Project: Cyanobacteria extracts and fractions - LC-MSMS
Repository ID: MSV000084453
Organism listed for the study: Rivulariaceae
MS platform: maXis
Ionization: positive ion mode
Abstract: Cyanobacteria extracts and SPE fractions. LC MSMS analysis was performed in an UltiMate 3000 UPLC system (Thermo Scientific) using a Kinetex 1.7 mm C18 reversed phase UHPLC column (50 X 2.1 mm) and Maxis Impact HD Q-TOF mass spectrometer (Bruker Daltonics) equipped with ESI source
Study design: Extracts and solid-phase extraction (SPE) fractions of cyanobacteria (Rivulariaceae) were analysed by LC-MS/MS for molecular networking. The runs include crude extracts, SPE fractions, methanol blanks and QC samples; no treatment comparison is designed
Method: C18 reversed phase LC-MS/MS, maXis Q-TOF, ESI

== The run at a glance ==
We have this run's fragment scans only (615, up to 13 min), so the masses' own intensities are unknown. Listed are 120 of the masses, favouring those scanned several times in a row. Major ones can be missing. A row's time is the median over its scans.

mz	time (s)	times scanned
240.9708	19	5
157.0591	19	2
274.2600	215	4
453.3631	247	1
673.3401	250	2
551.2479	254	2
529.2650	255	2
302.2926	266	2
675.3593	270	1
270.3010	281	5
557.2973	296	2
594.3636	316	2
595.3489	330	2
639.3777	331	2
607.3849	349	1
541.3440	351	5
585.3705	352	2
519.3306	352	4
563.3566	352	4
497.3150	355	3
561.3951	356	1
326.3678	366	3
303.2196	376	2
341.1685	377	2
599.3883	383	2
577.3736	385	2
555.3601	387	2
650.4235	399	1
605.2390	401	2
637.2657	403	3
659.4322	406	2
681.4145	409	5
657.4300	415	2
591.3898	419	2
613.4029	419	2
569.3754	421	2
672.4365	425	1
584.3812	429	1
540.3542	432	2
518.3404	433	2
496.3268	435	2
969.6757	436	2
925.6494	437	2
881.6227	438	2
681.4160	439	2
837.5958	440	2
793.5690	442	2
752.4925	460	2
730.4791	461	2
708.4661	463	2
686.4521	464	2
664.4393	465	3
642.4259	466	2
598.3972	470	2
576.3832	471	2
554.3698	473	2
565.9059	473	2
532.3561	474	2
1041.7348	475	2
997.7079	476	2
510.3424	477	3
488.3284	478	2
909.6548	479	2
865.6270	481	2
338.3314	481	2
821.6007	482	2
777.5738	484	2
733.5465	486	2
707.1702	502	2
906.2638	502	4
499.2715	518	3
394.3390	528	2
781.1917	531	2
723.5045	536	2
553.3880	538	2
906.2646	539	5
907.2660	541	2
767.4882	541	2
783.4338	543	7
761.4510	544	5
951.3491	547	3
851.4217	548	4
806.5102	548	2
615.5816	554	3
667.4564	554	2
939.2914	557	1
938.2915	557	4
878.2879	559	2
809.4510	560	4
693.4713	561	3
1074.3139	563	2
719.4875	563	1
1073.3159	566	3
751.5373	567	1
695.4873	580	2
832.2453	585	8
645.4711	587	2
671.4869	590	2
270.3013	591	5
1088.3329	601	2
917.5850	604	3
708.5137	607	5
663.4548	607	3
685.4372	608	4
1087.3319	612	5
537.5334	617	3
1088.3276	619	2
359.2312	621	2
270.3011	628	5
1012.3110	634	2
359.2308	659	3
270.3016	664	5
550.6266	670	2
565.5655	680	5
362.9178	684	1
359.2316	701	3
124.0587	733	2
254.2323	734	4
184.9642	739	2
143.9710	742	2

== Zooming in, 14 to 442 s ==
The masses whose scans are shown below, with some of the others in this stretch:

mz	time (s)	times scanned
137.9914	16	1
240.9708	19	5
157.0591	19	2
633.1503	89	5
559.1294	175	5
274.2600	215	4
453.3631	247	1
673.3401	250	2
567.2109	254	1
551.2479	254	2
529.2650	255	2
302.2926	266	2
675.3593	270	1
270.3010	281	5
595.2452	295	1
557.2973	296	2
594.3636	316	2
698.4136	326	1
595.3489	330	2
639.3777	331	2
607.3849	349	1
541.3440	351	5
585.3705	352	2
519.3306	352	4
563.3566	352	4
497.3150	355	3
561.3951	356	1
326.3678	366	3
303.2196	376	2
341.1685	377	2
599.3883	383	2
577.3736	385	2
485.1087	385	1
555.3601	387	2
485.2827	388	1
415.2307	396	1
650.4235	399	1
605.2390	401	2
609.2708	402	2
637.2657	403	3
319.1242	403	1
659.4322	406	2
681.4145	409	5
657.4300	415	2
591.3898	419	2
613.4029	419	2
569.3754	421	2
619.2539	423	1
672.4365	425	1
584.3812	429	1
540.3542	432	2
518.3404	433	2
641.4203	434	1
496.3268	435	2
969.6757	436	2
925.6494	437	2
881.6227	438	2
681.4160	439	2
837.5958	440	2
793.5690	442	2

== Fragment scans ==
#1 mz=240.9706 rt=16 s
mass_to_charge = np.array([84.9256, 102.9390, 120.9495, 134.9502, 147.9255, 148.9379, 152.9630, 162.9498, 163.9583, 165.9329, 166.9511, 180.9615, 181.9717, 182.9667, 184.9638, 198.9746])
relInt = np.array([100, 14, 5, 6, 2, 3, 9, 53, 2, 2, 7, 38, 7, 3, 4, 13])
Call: Likely inorganic or metal-containing ion. (p = 0.80)

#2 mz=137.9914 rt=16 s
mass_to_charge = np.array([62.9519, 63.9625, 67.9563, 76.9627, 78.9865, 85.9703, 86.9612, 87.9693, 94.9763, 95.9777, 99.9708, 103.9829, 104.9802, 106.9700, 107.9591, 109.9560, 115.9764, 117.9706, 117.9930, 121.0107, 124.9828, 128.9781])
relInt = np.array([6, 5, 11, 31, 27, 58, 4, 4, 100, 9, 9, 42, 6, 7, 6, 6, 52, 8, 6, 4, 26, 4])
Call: Likely inorganic or metal-containing ion. (p = 0.80)

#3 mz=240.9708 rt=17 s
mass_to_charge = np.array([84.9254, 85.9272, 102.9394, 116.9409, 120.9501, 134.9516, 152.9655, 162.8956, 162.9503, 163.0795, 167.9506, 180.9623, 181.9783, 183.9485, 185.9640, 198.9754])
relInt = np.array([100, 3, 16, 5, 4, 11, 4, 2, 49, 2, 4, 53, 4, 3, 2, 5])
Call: Likely inorganic or metal-containing ion. (p = 0.80)

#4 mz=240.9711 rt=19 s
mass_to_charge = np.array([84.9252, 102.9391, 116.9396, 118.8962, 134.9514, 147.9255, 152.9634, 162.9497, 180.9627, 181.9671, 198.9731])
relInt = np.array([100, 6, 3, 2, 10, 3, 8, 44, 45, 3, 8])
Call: Likely inorganic or metal-containing ion. (p = 0.80)

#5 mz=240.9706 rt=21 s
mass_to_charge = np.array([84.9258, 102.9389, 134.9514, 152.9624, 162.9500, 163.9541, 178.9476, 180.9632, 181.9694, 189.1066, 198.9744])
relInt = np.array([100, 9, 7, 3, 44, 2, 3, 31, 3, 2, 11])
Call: Likely inorganic or metal-containing ion. (p = 0.80)

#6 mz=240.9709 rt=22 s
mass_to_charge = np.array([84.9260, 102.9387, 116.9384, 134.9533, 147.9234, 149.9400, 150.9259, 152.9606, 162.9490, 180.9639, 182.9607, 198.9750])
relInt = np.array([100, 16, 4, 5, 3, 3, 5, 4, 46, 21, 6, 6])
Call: Likely inorganic or metal-containing ion. (p = 0.80)

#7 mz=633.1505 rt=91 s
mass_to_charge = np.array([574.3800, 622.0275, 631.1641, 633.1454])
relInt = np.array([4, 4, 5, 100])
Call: Best ion formula, uncertain: C27H30NaO16+. A better scan would help confirm this.

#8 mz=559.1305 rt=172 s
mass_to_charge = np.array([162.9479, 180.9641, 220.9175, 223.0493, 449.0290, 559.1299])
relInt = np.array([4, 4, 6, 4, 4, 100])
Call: Best ion formula, uncertain: C21H33BrN2NaO9+. (p = 0.51).
Peak formulas, by exact mass:
  180.9641 C8H6Br+
  559.1299 C21H33BrN2NaO9+ precursor

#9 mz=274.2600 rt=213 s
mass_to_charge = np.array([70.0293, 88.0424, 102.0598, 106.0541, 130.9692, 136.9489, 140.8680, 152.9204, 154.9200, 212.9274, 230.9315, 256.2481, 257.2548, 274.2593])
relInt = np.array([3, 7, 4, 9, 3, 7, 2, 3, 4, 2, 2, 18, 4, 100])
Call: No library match. No formula scored well. Precursor loses H2O to 256.2481. By mass alone: 70.0293 C3H4NO+.

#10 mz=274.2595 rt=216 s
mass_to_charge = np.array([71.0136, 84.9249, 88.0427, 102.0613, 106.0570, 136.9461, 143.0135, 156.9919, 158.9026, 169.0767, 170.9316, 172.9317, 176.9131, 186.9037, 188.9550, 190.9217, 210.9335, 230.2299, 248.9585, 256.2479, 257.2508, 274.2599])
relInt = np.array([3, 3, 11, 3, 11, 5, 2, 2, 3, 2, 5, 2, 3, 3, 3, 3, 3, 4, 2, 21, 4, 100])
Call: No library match. No formula scored well. Precursor loses H2O to 256.2479. By mass alone: 71.0136 C3H3O2+.

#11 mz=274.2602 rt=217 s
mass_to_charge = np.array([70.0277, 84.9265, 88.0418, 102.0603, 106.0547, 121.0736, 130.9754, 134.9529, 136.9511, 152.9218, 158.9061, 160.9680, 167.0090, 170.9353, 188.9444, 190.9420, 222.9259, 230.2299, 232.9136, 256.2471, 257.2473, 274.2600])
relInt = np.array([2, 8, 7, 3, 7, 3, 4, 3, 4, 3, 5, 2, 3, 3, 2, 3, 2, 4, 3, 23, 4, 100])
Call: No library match. No formula scored well. Precursor loses H2O to 256.2471. By mass alone: 70.0277 C3H4NO+.

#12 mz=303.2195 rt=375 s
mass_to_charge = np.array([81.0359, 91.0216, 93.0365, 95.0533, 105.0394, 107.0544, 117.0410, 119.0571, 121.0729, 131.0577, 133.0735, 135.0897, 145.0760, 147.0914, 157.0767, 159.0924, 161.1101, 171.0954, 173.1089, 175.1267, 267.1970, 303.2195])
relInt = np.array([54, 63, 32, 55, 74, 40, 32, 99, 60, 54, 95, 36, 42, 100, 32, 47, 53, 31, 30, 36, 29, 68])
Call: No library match. No formula scored well. Precursor loses 2 H2O to 267.1970.

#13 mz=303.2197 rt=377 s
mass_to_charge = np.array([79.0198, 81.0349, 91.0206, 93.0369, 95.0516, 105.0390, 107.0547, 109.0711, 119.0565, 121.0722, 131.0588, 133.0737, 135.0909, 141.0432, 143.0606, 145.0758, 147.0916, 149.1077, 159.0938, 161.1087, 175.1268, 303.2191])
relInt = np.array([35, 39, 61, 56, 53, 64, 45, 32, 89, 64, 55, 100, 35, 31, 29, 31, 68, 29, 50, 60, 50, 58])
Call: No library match. No formula scored well.

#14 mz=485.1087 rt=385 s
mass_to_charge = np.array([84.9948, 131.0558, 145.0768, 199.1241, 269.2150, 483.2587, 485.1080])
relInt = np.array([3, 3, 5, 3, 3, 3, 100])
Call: Best ion formula, uncertain: C22H22NaO11+. A better scan would help confirm this.

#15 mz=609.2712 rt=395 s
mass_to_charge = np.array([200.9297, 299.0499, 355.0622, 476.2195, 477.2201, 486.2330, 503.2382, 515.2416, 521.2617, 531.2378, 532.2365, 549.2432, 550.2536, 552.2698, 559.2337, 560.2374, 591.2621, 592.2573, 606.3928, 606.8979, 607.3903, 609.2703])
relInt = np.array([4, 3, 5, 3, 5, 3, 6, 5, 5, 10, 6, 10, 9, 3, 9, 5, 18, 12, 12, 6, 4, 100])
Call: Best ion formula, uncertain: C32H42NaO10+. (p = 0.53).
Peak formulas, by exact mass:
  355.0622 C13H16NaO10+
  477.2201 C27H34NaO6+
  549.2432 C30H38NaO8+
  609.2703 C32H42NaO10+ precursor

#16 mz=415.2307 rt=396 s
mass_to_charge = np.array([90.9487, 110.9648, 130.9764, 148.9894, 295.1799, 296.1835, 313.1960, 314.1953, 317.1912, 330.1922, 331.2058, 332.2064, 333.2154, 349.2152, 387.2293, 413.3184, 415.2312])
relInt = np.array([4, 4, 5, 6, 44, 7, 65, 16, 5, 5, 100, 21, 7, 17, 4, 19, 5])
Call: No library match. Candidate ion formulas, none certain: C20H35N2O5S+, score 0.12.

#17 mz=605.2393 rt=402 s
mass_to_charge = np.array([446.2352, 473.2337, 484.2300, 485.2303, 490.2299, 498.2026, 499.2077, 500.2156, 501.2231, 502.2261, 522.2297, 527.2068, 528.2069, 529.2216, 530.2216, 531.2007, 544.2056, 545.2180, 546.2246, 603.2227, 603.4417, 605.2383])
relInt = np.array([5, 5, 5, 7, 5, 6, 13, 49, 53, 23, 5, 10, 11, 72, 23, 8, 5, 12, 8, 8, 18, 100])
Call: Tentatively C=Cc1c(C)c2cc3nc(c4c5[nH]c(cc6nc(cc1[nH]2)C(C)=C6CC)c(C)c5C(=O)C4(O)C(=O)OC)C(C=CC(=O)O)=C3C (C35H32N4O6, [M+H]+). (p = 0.52). Likely class: Tetrapyrroles and derivatives.
Peak formulas, by exact mass:
  484.2300 C34H30NO2+
  499.2077 C31H31O6+
  500.2156 C29H30N3O5+
  522.2297 C33H32NO5+
  527.2068 C33H27N4O3+
  529.2216 C33H29N4O3+
  531.2007 C32H27N4O4+
  545.2180 C33H29N4O4+
  605.2383 C35H33N4O6+ precursor
Chance of each structure for C35H32N4O6 [M+H]+:
  C=Cc1c(C)c2cc3nc(c4c5[nH]c(cc6nc(cc1[nH]2)C(C)=C6CC)c(C)c5C(=O)C4(O)C(=O)OC)C(C=CC(=O)O)=C3C 52%
  other 48%

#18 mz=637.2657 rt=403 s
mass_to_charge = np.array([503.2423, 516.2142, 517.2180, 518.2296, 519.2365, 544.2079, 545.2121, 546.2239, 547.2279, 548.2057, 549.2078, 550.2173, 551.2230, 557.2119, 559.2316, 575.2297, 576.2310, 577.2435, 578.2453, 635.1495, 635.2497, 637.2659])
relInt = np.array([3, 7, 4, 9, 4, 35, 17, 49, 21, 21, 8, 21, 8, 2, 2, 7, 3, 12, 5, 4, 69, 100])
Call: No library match. Candidate ion formulas, none certain: C35H41O11+, score 0.47; C28H46O14P+, score 0.39; C33H42NaO11+, score 0.13.

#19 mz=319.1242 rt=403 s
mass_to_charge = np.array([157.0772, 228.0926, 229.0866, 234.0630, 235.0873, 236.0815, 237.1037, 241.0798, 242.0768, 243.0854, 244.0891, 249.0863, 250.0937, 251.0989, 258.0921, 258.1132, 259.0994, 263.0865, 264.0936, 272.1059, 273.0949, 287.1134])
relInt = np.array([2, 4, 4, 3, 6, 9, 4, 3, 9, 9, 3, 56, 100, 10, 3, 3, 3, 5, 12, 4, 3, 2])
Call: Likely metal adduct ion. (p = 0.78)

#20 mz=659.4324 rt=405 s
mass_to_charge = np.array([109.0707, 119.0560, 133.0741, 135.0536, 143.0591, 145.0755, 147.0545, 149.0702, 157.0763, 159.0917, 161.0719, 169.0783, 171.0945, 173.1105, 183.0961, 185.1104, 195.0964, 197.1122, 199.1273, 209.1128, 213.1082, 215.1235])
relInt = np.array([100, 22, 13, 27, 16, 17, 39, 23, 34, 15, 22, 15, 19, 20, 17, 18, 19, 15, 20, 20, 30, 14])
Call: Best ion formula, uncertain: C42H59O6+. This ion alone may not settle the call. Much of the strong signal is not assigned to this ion.

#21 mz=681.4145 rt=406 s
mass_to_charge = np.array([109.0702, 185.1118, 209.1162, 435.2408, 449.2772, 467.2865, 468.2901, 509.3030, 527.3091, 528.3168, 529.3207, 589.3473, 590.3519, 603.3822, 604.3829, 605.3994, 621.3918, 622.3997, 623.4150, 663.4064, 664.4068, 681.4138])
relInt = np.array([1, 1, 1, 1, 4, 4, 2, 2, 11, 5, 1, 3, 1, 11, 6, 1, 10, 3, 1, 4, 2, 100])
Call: [M+Na]+ of C42H58O6; probably Fucoxanthin, CC(=O)OC1CC(C)(C)C(=C=CC(C)=CC=CC(C)=CC=CC=C(C)C=CC=C(C)C(=O)CC23OC2(C)CC(O)CC3(C)C)C(C)(O)C1 or a near isomer. (p = 0.85). Likely class: Prenol lipids.
Peak formulas, by exact mass:
  449.2772 C31H38NaO+
  527.3091 C33H44NaO4+
  621.3918 C40H54NaO4+
  663.4064 C42H56NaO5+
  681.4138 C42H58NaO6+ precursor
Chance of each structure for C42H58O6 [M+Na]+:
  Fucoxanthin, CC(=O)OC1CC(C)(C)C(=C=CC(C)=CC=CC(C)=CC=CC=C(C)C=CC=C(C)C(=O)CC23OC2(C)CC(O)CC3(C)C)C(C)(O)C1 39%
  CC(=O)OC1CC(C)(C)C2(C=CC(C)=CC=CC(C)=CC=CC=C(C)C=CC=C(C)C(=O)CC34OC3(C)CC(O)CC4(C)C)OC2(C)C1 3%
  other 58%

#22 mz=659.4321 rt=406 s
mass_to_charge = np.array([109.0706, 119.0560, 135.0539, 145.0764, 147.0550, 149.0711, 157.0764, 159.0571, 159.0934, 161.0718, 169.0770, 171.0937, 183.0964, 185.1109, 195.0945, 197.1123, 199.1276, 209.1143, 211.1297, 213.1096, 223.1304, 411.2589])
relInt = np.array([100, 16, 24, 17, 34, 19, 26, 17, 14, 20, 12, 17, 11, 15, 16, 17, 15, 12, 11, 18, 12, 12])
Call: Elutes with scan 21, and together they fit one molecule, C42H58O6, as [M+Na]+ there and [M+H]+ here. The ion is then C42H59O6+.

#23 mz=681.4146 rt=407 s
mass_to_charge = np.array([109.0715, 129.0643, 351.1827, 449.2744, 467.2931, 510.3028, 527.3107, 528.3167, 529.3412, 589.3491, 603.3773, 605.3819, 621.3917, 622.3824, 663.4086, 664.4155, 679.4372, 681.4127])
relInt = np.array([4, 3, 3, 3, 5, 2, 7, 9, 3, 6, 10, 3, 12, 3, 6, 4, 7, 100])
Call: Likely Fucoxanthin, CC(=O)OC1CC(C)(C)C(=C=CC(C)=CC=CC(C)=CC=CC=C(C)C=CC=C(C)C(=O)CC23OC2(C)CC(O)CC3(C)C)C(C)(O)C1 (C42H58O6, [M+Na]+). (p = 0.75). Likely class: Prenol lipids. A better scan would help confirm this.
Peak formulas, by exact mass:
  351.1827 C19H27O6+
  529.3412 C37H46NaO+
  603.3773 C40H52NaO3+
  621.3917 C40H54NaO4+
  681.4127 C42H58NaO6+ precursor
Chance of each structure for C42H58O6 [M+Na]+:
  Fucoxanthin, CC(=O)OC1CC(C)(C)C(=C=CC(C)=CC=CC(C)=CC=CC=C(C)C=CC=C(C)C(=O)CC23OC2(C)CC(O)CC3(C)C)C(C)(O)C1 75%
  CC(=O)OC1CC(C)(C)C2(C=CC(C)=CC=CC(C)=CC=CC=C(C)C=CC=C(C)C(=O)CC34OC3(C)CC(O)CC4(C)C)OC2(C)C1 3%
  other 22%

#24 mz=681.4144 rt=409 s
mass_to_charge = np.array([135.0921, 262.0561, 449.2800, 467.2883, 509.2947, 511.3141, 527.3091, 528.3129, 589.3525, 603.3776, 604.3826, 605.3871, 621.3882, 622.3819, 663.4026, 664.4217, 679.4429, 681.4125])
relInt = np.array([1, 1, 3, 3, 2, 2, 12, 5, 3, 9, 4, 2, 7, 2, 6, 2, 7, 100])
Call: Likely Fucoxanthin, CC(=O)OC1CC(C)(C)C(=C=CC(C)=CC=CC(C)=CC=CC=C(C)C=CC=C(C)C(=O)CC23OC2(C)CC(O)CC3(C)C)C(C)(O)C1 (C42H58O6, [M+Na]+). (p = 0.73). Likely class: Prenol lipids. A better scan would help confirm this.
Peak formulas, by exact mass:
  467.2883 C31H40NaO2+
  511.3141 C33H44NaO3+
  527.3091 C33H44NaO4+
  605.3871 C38H53O6+
  621.3882 C40H54NaO4+
  663.4026 C42H56NaO5+
  681.4125 C42H58NaO6+ precursor
Chance of each structure for C42H58O6 [M+Na]+:
  Fucoxanthin, CC(=O)OC1CC(C)(C)C(=C=CC(C)=CC=CC(C)=CC=CC=C(C)C=CC=C(C)C(=O)CC23OC2(C)CC(O)CC3(C)C)C(C)(O)C1 73%
  CC(=O)OC1CC(C)(C)C2(C=CC(C)=CC=CC(C)=CC=CC=C(C)C=CC=C(C)C(=O)CC34OC3(C)CC(O)CC4(C)C)OC2(C)C1 3%
  other 24%

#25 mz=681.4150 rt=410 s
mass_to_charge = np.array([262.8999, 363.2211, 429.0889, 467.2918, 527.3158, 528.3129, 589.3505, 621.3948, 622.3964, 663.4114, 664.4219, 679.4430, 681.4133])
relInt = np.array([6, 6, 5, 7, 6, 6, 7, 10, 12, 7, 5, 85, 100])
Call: Ion formula C42H58NaO6+; adduct and structure open. A better scan would help confirm this.

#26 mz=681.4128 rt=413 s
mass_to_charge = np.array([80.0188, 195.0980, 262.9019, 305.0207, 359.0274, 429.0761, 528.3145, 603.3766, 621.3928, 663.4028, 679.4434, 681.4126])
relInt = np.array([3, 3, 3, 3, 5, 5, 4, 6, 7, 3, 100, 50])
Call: Best ion formula, uncertain: C42H58NaO6+. A better scan would help confirm this.

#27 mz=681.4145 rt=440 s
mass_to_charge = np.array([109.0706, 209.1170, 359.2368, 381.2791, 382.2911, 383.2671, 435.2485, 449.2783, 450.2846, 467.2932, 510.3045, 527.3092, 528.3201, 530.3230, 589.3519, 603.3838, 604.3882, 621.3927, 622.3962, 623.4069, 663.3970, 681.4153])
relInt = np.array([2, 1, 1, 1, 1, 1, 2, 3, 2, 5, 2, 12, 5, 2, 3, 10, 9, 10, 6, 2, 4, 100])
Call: [M+Na]+ of C42H58O6; probably Fucoxanthin, CC(=O)OC1CC(C)(C)C(=C=CC(C)=CC=CC(C)=CC=CC=C(C)C=CC=C(C)C(=O)CC23OC2(C)CC(O)CC3(C)C)C(C)(O)C1 or a near isomer. (p = 0.84). Likely class: Prenol lipids.
Peak formulas, by exact mass:
  209.1170 C12H17O3+
  435.2485 C26H36NaO4+
  449.2783 C31H38NaO+
  527.3092 C33H44NaO4+
  663.3970 C42H56NaO5+
  681.4153 C42H58NaO6+ precursor
Chance of each structure for C42H58O6 [M+Na]+:
  Fucoxanthin, CC(=O)OC1CC(C)(C)C(=C=CC(C)=CC=CC(C)=CC=CC=C(C)C=CC=C(C)C(=O)CC23OC2(C)CC(O)CC3(C)C)C(C)(O)C1 49%
  CC(=O)OC1CC(C)(C)C2(C=CC(C)=CC=CC(C)=CC=CC=C(C)C=CC=C(C)C(=O)CC34OC3(C)CC(O)CC4(C)C)OC2(C)C1 3%
  other 48%

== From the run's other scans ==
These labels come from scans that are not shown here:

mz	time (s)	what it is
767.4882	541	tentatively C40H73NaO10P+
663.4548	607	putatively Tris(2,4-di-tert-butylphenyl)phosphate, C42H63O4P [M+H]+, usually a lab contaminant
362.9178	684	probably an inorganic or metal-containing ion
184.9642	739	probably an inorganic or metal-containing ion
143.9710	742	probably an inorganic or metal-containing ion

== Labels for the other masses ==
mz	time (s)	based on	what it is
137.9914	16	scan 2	probably an inorganic or metal-containing ion
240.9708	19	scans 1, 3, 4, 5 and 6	probably an inorganic or metal-containing ion
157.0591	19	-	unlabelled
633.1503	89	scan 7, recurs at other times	tentatively C27H30NaO16+ (perhaps background, or a peak's tail)
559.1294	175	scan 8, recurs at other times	tentatively C21H33BrN2NaO9+ (perhaps background, or a peak's tail)
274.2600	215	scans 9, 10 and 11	unlabelled
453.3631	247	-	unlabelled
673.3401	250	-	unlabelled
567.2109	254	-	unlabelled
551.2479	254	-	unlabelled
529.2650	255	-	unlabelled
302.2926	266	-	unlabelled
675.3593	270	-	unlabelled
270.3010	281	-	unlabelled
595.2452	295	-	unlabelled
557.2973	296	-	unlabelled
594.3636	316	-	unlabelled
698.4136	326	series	probably an ethoxylated polymer, one of a series 44.026 Da apart in neutral mass
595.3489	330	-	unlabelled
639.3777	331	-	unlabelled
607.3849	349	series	probably an ethoxylated polymer, one of a series 44.026 Da apart in neutral mass
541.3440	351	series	probably an ethoxylated polymer, one of a series 44.026 Da apart in neutral mass
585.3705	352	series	probably an ethoxylated polymer, one of a series 44.026 Da apart in neutral mass
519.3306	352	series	probably an ethoxylated polymer, one of a series 44.026 Da apart in neutral mass
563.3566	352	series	probably an ethoxylated polymer, one of a series 44.026 Da apart in neutral mass
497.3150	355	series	probably an ethoxylated polymer, one of a series 44.026 Da apart in neutral mass
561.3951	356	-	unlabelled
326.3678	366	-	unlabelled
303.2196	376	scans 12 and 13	unlabelled
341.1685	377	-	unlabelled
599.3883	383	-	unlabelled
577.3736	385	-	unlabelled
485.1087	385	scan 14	tentatively C22H22NaO11+
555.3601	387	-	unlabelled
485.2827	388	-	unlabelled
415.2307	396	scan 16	unlabelled
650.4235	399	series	probably an ethoxylated polymer, one of a series 44.026 Da apart in neutral mass
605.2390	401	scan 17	tentatively C=Cc1c(C)c2cc3nc(c4c5[nH]c(cc6nc(cc1[nH]2)C(C)=C6CC)c(C)c5C(=O)C4(O)C(=O)OC)C(C=CC(=O)O)=C3C, C35H32N4O6 [M+H]+
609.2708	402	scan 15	tentatively C32H42NaO10+
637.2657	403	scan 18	unlabelled
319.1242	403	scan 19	probably a metal adduct ion
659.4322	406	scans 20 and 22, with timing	probably [M+H]+ of the molecule that gives 681.4145 (likely Fucoxanthin or an isomer)
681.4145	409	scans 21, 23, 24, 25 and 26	likely Fucoxanthin or an isomer, C42H58O6 [M+Na]+
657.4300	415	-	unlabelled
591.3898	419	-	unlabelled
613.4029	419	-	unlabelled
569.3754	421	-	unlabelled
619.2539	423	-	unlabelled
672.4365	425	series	probably an ethoxylated polymer, one of a series 44.026 Da apart in neutral mass
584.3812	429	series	probably an ethoxylated polymer, one of a series 44.026 Da apart in neutral mass
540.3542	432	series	probably an ethoxylated polymer, one of a series 44.026 Da apart in neutral mass
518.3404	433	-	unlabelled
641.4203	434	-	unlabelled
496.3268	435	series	probably an ethoxylated polymer, one of a series 44.026 Da apart in neutral mass
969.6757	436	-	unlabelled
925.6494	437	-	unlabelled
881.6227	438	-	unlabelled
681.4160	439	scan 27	likely Fucoxanthin or an isomer, C42H58O6 [M+Na]+
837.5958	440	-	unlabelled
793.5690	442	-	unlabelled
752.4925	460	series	probably an ethoxylated polymer, one of a series 44.026 Da apart in neutral mass
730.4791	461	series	probably an ethoxylated polymer, one of a series 44.026 Da apart in neutral mass
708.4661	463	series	probably an ethoxylated polymer, one of a series 44.026 Da apart in neutral mass
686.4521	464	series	probably an ethoxylated polymer, one of a series 44.026 Da apart in neutral mass
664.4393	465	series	probably an ethoxylated polymer, one of a series 44.026 Da apart in neutral mass
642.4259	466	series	probably an ethoxylated polymer, one of a series 44.026 Da apart in neutral mass
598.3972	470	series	probably an ethoxylated polymer, one of a series 44.026 Da apart in neutral mass
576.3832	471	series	probably an ethoxylated polymer, one of a series 44.026 Da apart in neutral mass
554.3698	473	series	probably an ethoxylated polymer, one of a series 44.026 Da apart in neutral mass
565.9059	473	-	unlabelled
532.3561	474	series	probably an ethoxylated polymer, one of a series 44.026 Da apart in neutral mass
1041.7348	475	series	probably an ethoxylated polymer, one of a series 44.026 Da apart in neutral mass
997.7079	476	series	probably an ethoxylated polymer, one of a series 44.026 Da apart in neutral mass
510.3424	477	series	probably an ethoxylated polymer, one of a series 44.026 Da apart in neutral mass
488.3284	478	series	probably an ethoxylated polymer, one of a series 44.026 Da apart in neutral mass
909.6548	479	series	probably an ethoxylated polymer, one of a series 44.026 Da apart in neutral mass
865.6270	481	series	probably an ethoxylated polymer, one of a series 44.026 Da apart in neutral mass
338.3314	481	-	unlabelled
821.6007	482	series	probably an ethoxylated polymer, one of a series 44.026 Da apart in neutral mass
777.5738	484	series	probably an ethoxylated polymer, one of a series 44.026 Da apart in neutral mass
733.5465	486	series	probably an ethoxylated polymer, one of a series 44.026 Da apart in neutral mass
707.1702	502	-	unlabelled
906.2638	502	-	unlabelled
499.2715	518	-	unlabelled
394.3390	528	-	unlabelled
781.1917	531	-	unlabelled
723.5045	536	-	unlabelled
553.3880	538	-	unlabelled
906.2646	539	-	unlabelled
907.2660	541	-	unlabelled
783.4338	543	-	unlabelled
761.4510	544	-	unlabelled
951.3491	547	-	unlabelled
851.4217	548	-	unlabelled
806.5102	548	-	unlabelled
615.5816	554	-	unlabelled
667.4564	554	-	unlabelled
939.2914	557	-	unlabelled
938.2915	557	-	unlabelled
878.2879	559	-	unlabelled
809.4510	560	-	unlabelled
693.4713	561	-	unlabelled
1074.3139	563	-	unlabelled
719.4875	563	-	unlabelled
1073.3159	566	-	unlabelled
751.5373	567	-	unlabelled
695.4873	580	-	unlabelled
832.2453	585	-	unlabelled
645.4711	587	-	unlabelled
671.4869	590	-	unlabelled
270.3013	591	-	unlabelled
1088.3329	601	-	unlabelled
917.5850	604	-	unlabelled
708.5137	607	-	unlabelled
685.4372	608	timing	probably [M+Na]+ of the molecule that gives 663.4548 (putatively Tris(2,4-di-tert-butylphenyl)phosphate), usually a lab contaminant
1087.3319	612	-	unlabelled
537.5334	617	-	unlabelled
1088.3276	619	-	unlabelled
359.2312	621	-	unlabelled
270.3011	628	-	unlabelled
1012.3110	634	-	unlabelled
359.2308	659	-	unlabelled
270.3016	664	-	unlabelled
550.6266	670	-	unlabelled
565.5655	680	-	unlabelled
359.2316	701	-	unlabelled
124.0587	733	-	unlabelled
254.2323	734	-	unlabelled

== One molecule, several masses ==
- At 409 s, 2 masses probably come from one molecule, likely Fucoxanthin or an isomer (C42H58O6): 681.4145 [M+Na]+ and 659.4322 [M+H]+.
- At 607 s, 2 masses probably come from one molecule, putatively Tris(2,4-di-tert-butylphenyl)phosphate (C42H63O4P), usually a lab contaminant: 663.4548 [M+H]+ and 685.4372 [M+Na]+.